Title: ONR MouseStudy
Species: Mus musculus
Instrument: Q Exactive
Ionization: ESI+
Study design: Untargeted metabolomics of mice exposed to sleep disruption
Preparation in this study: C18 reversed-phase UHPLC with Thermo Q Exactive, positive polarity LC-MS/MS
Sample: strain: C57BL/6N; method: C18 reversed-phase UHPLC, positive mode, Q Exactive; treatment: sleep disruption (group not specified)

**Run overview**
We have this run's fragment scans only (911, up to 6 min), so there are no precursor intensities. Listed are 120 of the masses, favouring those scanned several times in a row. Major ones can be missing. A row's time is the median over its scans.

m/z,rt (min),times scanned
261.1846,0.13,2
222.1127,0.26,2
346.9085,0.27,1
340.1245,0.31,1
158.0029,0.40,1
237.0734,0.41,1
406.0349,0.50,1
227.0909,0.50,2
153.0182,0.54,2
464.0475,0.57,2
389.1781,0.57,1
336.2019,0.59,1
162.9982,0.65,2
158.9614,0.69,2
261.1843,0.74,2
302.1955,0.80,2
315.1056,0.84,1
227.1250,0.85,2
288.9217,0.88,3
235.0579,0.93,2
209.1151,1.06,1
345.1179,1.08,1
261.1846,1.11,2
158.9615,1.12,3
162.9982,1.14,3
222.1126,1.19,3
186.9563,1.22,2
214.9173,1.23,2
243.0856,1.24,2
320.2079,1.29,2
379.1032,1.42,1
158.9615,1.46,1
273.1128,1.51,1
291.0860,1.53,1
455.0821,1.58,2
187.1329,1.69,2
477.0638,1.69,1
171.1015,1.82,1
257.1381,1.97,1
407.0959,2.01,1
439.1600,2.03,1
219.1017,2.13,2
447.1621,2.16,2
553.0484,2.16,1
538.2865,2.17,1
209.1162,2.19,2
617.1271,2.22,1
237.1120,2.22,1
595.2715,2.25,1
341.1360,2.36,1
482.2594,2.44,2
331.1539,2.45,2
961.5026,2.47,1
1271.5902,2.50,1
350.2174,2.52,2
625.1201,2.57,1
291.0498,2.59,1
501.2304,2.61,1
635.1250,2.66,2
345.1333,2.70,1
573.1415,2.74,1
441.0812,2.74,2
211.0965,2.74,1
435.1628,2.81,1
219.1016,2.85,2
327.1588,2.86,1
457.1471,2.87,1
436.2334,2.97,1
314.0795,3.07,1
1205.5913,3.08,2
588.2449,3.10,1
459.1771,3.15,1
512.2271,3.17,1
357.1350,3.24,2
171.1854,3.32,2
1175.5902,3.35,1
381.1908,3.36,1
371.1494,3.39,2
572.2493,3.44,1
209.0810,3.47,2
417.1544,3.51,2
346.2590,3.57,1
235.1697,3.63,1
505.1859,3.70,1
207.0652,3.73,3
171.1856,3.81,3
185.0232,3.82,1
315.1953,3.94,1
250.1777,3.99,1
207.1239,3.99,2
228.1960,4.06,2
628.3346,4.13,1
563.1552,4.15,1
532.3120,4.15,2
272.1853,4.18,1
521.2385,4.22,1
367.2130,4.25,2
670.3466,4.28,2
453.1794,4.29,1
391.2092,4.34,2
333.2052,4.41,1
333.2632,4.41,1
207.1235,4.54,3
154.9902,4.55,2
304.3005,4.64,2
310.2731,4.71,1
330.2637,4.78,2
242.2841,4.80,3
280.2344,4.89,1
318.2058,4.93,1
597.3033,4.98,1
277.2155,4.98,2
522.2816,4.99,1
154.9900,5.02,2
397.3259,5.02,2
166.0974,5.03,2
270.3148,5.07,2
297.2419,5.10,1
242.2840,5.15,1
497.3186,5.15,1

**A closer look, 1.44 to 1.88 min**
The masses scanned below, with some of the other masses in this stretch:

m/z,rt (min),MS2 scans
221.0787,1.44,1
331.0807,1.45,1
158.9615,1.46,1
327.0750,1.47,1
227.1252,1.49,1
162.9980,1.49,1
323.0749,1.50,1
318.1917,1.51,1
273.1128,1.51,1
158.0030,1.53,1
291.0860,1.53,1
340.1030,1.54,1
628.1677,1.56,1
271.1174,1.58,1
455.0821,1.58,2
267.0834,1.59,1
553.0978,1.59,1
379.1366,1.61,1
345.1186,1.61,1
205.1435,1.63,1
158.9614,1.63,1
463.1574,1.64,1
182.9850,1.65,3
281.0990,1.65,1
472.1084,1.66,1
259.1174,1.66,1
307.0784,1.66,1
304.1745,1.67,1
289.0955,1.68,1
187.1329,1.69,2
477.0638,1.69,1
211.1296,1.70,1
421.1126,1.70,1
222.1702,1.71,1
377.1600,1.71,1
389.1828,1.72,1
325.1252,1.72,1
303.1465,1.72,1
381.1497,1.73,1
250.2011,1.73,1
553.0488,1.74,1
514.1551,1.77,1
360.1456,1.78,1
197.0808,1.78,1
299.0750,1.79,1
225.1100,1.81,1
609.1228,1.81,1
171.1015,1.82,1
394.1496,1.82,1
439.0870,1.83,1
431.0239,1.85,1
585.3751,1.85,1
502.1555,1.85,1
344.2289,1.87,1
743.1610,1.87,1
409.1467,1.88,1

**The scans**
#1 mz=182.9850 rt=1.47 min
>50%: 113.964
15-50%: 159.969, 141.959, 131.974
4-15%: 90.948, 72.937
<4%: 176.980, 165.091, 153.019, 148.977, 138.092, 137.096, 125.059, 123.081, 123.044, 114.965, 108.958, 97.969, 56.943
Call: Likely inorganic or metal-containing ion. Confidence 0.80.

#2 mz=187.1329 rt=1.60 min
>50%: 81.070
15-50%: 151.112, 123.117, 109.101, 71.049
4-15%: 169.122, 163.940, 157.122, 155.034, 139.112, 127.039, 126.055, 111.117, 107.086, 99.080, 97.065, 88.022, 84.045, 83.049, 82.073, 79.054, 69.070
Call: C10H19O3+; most likely C10H18O3 as [M+H]+. No structure assigned. Confidence 0.79.
Annotated peaks: 69.070 C5H9+; 71.049 C4H7O+; 79.054 C6H7+; 81.070 C6H9+; 83.049 C5H7O+; 97.065 C6H9O+; 99.080 C6H11O+; 107.086 C8H11+; 109.101 C8H13+; 111.117 C8H15+; 123.117 C9H15+; 139.112 C9H15O+; 151.112 C10H15O+; 157.122 C9H17O2+; 169.122 C10H17O2+

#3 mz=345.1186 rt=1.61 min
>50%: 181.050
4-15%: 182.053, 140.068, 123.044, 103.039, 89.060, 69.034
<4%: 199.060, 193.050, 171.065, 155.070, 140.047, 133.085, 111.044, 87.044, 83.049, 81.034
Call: By mass alone: 103.039 C4H7O3+, 69.034 C4H5O+.

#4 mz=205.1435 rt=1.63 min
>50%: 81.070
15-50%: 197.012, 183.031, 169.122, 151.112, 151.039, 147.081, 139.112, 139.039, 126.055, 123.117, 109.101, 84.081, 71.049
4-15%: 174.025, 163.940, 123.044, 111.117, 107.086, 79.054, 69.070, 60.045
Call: Mass differences fit 2 H2O to 169.122, 3 H2O to 151.112. By mass alone: 111.117 C8H15+, 84.081 C5H10N+, 71.049 C4H7O+, 69.070 C5H9+.

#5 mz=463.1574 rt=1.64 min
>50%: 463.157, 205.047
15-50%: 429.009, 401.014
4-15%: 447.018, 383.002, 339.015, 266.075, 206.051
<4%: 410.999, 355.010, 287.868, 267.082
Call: [M+Na]+ of C21H28O10; best candidate, uncertain: COc1cc(C(O)C(CO)Oc2c(OC)cc(C(O)C(O)CO)cc2OC)ccc1O. A better scan would help confirm this. Confidence 0.55.
Annotated peaks: 205.047 C9H10NaO4+; 266.075 C11H15NaO6+•; 463.157 precursor
Structure candidates for C21H28O10 [M+Na]+, most likely first: COc1cc(C(O)C(CO)Oc2c(OC)cc(C(O)C(O)CO)cc2OC)ccc1O 0.55; not listed 0.45

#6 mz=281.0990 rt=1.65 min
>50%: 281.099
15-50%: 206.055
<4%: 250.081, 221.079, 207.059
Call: C12H18NaO6+; most likely C12H18O6 as [M+Na]+. No structure assigned. Confidence 0.97.
Annotated peaks: 206.055 C9H11NaO4+•; 221.079 C10H14NaO4+; 281.099 precursor
Structure candidates for C12H18O6 [M+Na]+, most likely first: 3-[4-(hydroxymethyl)-2,6-dimethoxyphenoxy]propane-1,2-diol, COc1cc(CO)cc(OC)c1OCC(O)CO 0.12; 3-(3,4,5-trimethoxyphenoxy)propane-1,2-diol, COc1cc(OCC(O)CO)cc(OC)c1OC 0.04; not listed 0.84

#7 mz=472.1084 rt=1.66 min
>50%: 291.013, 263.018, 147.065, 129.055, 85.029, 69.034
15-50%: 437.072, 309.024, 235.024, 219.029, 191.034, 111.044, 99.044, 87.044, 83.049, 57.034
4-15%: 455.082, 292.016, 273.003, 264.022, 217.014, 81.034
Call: C19H22NO13+; most likely C19H18O13 as [M+NH4]+. No structure assigned. Confidence 0.99.
Annotated peaks: 57.034 C3H5O+; 69.034 C4H5O+; 81.034 C5H5O+; 83.049 C5H7O+; 85.029 C4H5O2+; 87.044 C4H7O2+; 99.044 C5H7O2+; 111.044 C6H7O2+; 129.055 C6H9O3+; 147.065 C6H11O4+; 191.034 C10H7O4+; 219.029 C11H7O5+; 235.024 C11H7O6+; 263.018 C12H7O7+; 291.013 C13H7O8+; 309.024 C13H9O9+; 437.072 C19H17O12+; 455.082 C19H19O13+

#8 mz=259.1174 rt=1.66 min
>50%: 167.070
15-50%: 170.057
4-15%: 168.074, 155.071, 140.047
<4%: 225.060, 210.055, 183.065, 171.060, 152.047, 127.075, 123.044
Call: Appears at about the same time as scan 6, and the two masses fit one molecule, C12H18O6, as [M+Na]+ there and [M+H]+ here. So this ion is probably C12H19O6+.
Annotated peaks: 155.071 C8H11O3+; 167.070 C9H11O3+; 170.057 C8H10O4+•

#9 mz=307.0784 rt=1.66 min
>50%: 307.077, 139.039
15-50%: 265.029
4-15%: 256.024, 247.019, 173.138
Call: C13H16NaO7+; most likely C13H16O7 as [M+Na]+. No structure assigned. A better scan would help confirm this. Confidence 0.84.
Annotated peaks: 139.039 C7H7O3+; 307.077 precursor
Structure candidates for C13H16O7 [M+Na]+, most likely first: Benzoyl-beta-D-glucoside, O=C(OC1OC(CO)C(O)C(O)C1O)c1ccccc1 0.23; Helicin, O=Cc1ccccc1OC1OC(CO)C(O)C(O)C1O 0.12; Helicid, O=Cc1ccc(OC2OC(CO)C(O)C(O)C2O)cc1 0.03; OCC1OC2Oc3ccccc3C(O)OC2C(O)C1O 0.03; not listed 0.59

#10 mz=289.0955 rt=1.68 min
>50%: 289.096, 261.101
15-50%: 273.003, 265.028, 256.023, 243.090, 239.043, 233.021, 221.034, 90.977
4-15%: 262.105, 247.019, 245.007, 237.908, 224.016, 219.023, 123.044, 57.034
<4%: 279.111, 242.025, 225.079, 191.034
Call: Mass differences fit CO to 261.101, CH2O2 to 243.090, C5H8 to 221.034.

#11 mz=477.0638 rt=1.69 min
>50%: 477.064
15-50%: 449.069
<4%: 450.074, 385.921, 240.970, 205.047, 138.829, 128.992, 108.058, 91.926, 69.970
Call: Elutes with scan 7, and together they fit one molecule, C19H18O13, as [M+NH4]+ there and [M+Na]+ here. That would make the ion C19H18NaO13+.
Annotated peaks: 205.047 C9H10NaO4+; 449.069 C18H18NaO12+; 477.064 precursor

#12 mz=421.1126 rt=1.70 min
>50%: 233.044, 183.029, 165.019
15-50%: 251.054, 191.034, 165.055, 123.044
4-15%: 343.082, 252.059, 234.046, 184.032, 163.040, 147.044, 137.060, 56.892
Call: C20H21O10+; most likely C20H20O10 as [M+H]+. No structure assigned. Confidence 0.74.
Annotated peaks: 123.044 C7H7O2+; 137.060 C8H9O2+; 147.044 C9H7O2+; 165.019 C8H5O4+; 165.055 C9H9O3+; 183.029 C8H7O5+; 191.034 C10H7O4+; 233.044 C12H9O5+; 251.054 C12H11O6+; 343.082 C18H15O7+

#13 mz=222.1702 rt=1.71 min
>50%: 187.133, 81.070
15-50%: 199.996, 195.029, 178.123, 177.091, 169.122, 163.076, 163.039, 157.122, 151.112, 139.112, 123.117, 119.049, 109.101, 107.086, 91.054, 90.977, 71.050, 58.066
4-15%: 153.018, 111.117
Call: Ion formula probably C10H24NO4+. This ion alone may not settle the call. Confidence 0.76.
Annotated peaks: 71.050 C4H7O+; 81.070 C6H9+; 91.054 C7H7+; 107.086 C8H11+; 109.101 C8H13+; 111.117 C8H15+; 123.117 C9H15+; 139.112 C9H15O+; 151.112 C10H15O+; 157.122 C9H17O2+; 169.122 C10H17O2+; 187.133 C10H19O3+

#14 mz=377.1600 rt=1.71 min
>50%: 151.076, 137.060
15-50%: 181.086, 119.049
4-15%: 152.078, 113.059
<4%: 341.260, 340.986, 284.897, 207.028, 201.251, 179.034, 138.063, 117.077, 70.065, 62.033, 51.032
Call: C20H25O7+; most likely C20H24O7 as [M+H]+. No structure assigned. Confidence 0.84.
Annotated peaks: 113.059 C6H9O2+; 119.049 C8H7O+; 137.060 C8H9O2+; 151.076 C9H11O2+; 181.086 C10H13O3+

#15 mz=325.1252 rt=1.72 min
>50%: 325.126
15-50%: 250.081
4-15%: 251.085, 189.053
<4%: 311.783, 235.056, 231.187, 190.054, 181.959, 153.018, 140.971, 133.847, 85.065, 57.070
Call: Ion formula probably C14H22NaO7+. Confidence 0.81.
Annotated peaks: 57.070 C4H9+; 85.065 C5H9O+; 153.018 C7H5O4+; 189.053 C9H10NaO3+; 250.081 C11H15NaO5+•; 325.126 precursor

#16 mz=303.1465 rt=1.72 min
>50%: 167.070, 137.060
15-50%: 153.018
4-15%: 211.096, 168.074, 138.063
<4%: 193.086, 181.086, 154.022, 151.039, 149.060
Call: Formula candidates: C13H24N2O4P+, score 0.33.

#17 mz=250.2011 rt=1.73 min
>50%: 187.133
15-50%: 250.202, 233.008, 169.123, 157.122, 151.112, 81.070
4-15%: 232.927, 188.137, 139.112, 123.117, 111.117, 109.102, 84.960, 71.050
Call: No confident match or formula.

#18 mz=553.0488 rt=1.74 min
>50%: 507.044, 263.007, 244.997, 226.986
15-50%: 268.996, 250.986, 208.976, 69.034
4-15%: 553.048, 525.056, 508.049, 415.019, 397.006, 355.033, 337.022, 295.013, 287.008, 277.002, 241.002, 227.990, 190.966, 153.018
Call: Mass differences fit CH2O2 to 507.044. By mass alone: 69.034 C4H5O+. Formula candidates: C19H21O17S+, score 0.09.

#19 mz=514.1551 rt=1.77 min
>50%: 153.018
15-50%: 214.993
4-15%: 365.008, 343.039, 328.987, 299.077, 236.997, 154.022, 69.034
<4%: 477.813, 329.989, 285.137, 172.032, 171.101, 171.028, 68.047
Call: Ion formula probably C22H28NO13+. Confidence 0.83.
Annotated peaks: 69.034 C4H5O+; 153.018 C7H5O4+; 299.077 C13H15O8+

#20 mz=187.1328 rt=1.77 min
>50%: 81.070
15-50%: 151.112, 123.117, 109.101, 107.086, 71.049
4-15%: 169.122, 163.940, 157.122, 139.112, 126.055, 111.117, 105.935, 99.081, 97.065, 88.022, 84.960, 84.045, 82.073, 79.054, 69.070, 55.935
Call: C10H19O3+; most likely C10H18O3 as [M+H]+. No structure assigned. Confidence 0.79.
Annotated peaks: 69.070 C5H9+; 71.049 C4H7O+; 79.054 C6H7+; 81.070 C6H9+; 97.065 C6H9O+; 99.081 C6H11O+; 107.086 C8H11+; 109.101 C8H13+; 111.117 C8H15+; 123.117 C9H15+; 139.112 C9H15O+; 151.112 C10H15O+; 157.122 C9H17O2+; 169.122 C10H17O2+

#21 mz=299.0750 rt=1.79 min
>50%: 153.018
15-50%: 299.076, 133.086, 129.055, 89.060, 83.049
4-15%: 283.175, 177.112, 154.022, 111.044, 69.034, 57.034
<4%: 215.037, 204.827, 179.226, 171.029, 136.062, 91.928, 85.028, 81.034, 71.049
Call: [M+H]+ of C13H14O8; a weak lead is O=C(OC1COC2C(O)COC12)c1cc(O)c(O)c(O)c1 or something close to it. Confidence 0.50.
Annotated peaks: 57.034 C3H5O+; 69.034 C4H5O+; 83.049 C5H7O+; 89.060 C4H9O2+; 111.044 C6H7O2+; 129.055 C6H9O3+; 153.018 C7H5O4+; 299.076 precursor
Structure candidates for C13H14O8 [M+H]+, most likely first: O=C(OC1COC2C(O)COC12)c1cc(O)c(O)c(O)c1 0.40; not listed 0.60

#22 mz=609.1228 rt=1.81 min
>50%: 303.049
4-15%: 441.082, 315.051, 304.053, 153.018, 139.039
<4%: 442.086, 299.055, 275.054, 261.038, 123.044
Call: C30H25O14+; most likely C30H24O14 as [M+H]+. No structure assigned. Confidence 0.94.
Annotated peaks: 139.039 C7H7O3+; 153.018 C7H5O4+; 303.049 C15H11O7+; 315.051 C16H11O7+; 441.082 C22H17O10+
Structure candidates for C30H24O14 [M+H]+, most likely first: Oc1cc(O)c2c(c1)OC1(c3cc(O)c(O)c(O)c3)Oc3cc(O)c4c(c3C2C1O)OC(c1cc(O)c(O)c(O)c1)C(O)C4 0.08; Oc1cc(O)c2c(c1)OC1(c3cc(O)c(O)c(O)c3)Oc3cc4c(c(O)c3C2C1O)CC(O)C(c1cc(O)c(O)c(O)c1)O4 0.08; not listed 0.84

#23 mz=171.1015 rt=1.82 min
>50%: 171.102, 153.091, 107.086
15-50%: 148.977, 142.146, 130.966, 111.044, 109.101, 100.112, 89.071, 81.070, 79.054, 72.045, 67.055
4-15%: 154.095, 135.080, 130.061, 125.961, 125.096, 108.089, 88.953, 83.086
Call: C9H15O3+; most likely C9H14O3 as [M+H]+. No structure assigned. Confidence 0.86.
Annotated peaks: 67.055 C5H7+; 79.054 C6H7+; 81.070 C6H9+; 83.086 C6H11+; 107.086 C8H11+; 109.101 C8H13+; 111.044 C6H7O2+; 125.096 C8H13O+; 135.080 C9H11O+; 153.091 C9H13O2+; 171.102 precursor

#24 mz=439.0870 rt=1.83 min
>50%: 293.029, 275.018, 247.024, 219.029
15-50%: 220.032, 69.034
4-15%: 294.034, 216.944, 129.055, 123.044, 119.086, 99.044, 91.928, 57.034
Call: C19H19O12+; most likely C19H18O12 as [M+H]+. No structure assigned. Confidence 0.94.
Annotated peaks: 57.034 C3H5O+; 69.034 C4H5O+; 99.044 C5H7O2+; 119.086 C9H11+; 123.044 C7H7O2+; 129.055 C6H9O3+; 219.029 C11H7O5+; 247.024 C12H7O6+; 275.018 C13H7O7+; 293.029 C13H9O8+

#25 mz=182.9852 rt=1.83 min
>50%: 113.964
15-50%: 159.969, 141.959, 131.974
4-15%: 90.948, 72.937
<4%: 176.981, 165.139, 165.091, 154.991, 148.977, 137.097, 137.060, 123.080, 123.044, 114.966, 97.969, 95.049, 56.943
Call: Likely inorganic or metal-containing ion. Confidence 0.80.

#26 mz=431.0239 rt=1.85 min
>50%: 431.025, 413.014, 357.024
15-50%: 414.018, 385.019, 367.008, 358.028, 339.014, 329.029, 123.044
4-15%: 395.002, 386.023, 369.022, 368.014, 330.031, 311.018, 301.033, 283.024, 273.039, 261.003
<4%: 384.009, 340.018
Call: Ion formula probably C19H11O12+. Confidence 0.62.
Annotated peaks: 301.033 C15H9O7+; 329.029 C16H9O8+; 357.024 C17H9O9+; 431.025 precursor

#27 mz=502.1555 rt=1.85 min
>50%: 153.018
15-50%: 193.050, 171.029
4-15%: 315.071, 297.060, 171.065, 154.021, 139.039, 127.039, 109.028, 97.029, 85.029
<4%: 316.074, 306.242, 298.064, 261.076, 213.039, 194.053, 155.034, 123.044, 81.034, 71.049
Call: C21H28NO13+; most likely C21H24O13 as [M+NH4]+. No structure assigned. Confidence 0.95.
Annotated peaks: 85.029 C4H5O2+; 97.029 C5H5O2+; 109.028 C6H5O2+; 127.039 C6H7O3+; 139.039 C7H7O3+; 153.018 C7H5O4+; 171.029 C7H7O5+; 171.065 C8H11O4+; 193.050 C10H9O4+; 297.060 C13H13O8+; 315.071 C13H15O9+
Structure candidates for C21H24O13 [M+NH4]+, most likely first: COc1cc(OC2OC(COC(=O)c3cc(O)c(O)c(O)c3)C(O)C(O)C2O)cc(O)c1OC 0.08; COc1cc(OC2OC(COC(=O)c3cc(O)c(O)c(O)c3)C(O)C(O)C2O)cc(OC)c1O 0.03; not listed 0.89

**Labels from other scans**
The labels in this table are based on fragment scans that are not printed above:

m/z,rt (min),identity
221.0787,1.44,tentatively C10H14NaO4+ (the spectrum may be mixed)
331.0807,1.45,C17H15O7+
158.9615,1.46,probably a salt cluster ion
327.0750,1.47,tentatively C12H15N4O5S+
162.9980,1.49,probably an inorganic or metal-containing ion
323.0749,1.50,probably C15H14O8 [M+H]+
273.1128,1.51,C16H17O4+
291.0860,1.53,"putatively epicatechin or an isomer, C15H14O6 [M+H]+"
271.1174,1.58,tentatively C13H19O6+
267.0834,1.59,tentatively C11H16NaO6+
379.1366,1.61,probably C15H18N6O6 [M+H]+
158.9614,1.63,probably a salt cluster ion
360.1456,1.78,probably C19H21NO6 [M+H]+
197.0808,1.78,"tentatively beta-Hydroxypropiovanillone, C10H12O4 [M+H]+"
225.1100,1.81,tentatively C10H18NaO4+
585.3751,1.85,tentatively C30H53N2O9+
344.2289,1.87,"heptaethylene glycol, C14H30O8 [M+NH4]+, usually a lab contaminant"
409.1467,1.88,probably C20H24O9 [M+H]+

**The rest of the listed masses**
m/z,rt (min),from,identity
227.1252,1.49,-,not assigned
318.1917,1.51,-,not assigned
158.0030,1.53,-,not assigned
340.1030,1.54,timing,probably [M+NH4]+ of the molecule that gives 323.0749 (C15H14O8)
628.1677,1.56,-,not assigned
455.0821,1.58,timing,probably [M+H]+ of the molecule that gives 472.1084 (C19H18O13)
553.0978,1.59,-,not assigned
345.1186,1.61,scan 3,not assigned
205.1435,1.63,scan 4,not assigned
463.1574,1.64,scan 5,"tentatively COc1cc(C(O)C(CO)Oc2c(OC)cc(C(O)C(O)CO)cc2OC)ccc1O, C21H28O10 [M+Na]+"
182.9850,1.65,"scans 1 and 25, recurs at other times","probably an inorganic or metal-containing ion (perhaps background, or a peak's tail)"
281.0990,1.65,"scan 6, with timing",probably [M+Na]+ of the molecule that gives 259.1174 (C12H18O6)
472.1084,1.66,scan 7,probably C19H18O13 [M+NH4]+
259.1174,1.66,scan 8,probably C12H18O6 [M+H]+
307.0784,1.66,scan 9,probably C13H16O7 [M+Na]+
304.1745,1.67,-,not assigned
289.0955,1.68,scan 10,not assigned
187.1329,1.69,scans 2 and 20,probably C10H18O3 [M+H]+
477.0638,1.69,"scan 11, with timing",probably [M+Na]+ of the molecule that gives 472.1084 (C19H18O13)
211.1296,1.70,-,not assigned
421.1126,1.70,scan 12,probably C20H20O10 [M+H]+
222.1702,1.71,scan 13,tentatively C10H24NO4+
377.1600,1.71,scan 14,probably C20H24O7 [M+H]+
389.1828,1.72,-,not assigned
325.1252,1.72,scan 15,tentatively C14H22NaO7+
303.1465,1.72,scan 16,not assigned
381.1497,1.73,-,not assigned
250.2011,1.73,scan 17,not assigned
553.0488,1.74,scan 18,not assigned
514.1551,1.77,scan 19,tentatively C22H28NO13+
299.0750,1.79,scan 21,"tentatively O=C(OC1COC2C(O)COC12)c1cc(O)c(O)c(O)c1 or an isomer, C13H14O8 [M+H]+"
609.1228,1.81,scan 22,probably C30H24O14 [M+H]+
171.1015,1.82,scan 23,probably C9H14O3 [M+H]+
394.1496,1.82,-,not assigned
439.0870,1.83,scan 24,probably C19H18O12 [M+H]+
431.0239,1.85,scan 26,tentatively C19H11O12+
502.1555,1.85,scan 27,probably C21H24O13 [M+NH4]+
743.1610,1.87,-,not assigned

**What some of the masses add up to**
- At 1.50 min, 2 masses probably come from one molecule, C15H14O8: 323.0749 [M+H]+ and 340.1030 [M+NH4]+.
- At 1.66 min, 3 masses probably come from one molecule, C19H18O13: 472.1084 [M+NH4]+, 455.0821 [M+H]+ and 477.0638 [M+Na]+.
- At 1.66 min, 2 masses probably come from one molecule, C12H18O6: 259.1174 [M+H]+ and 281.0990 [M+Na]+.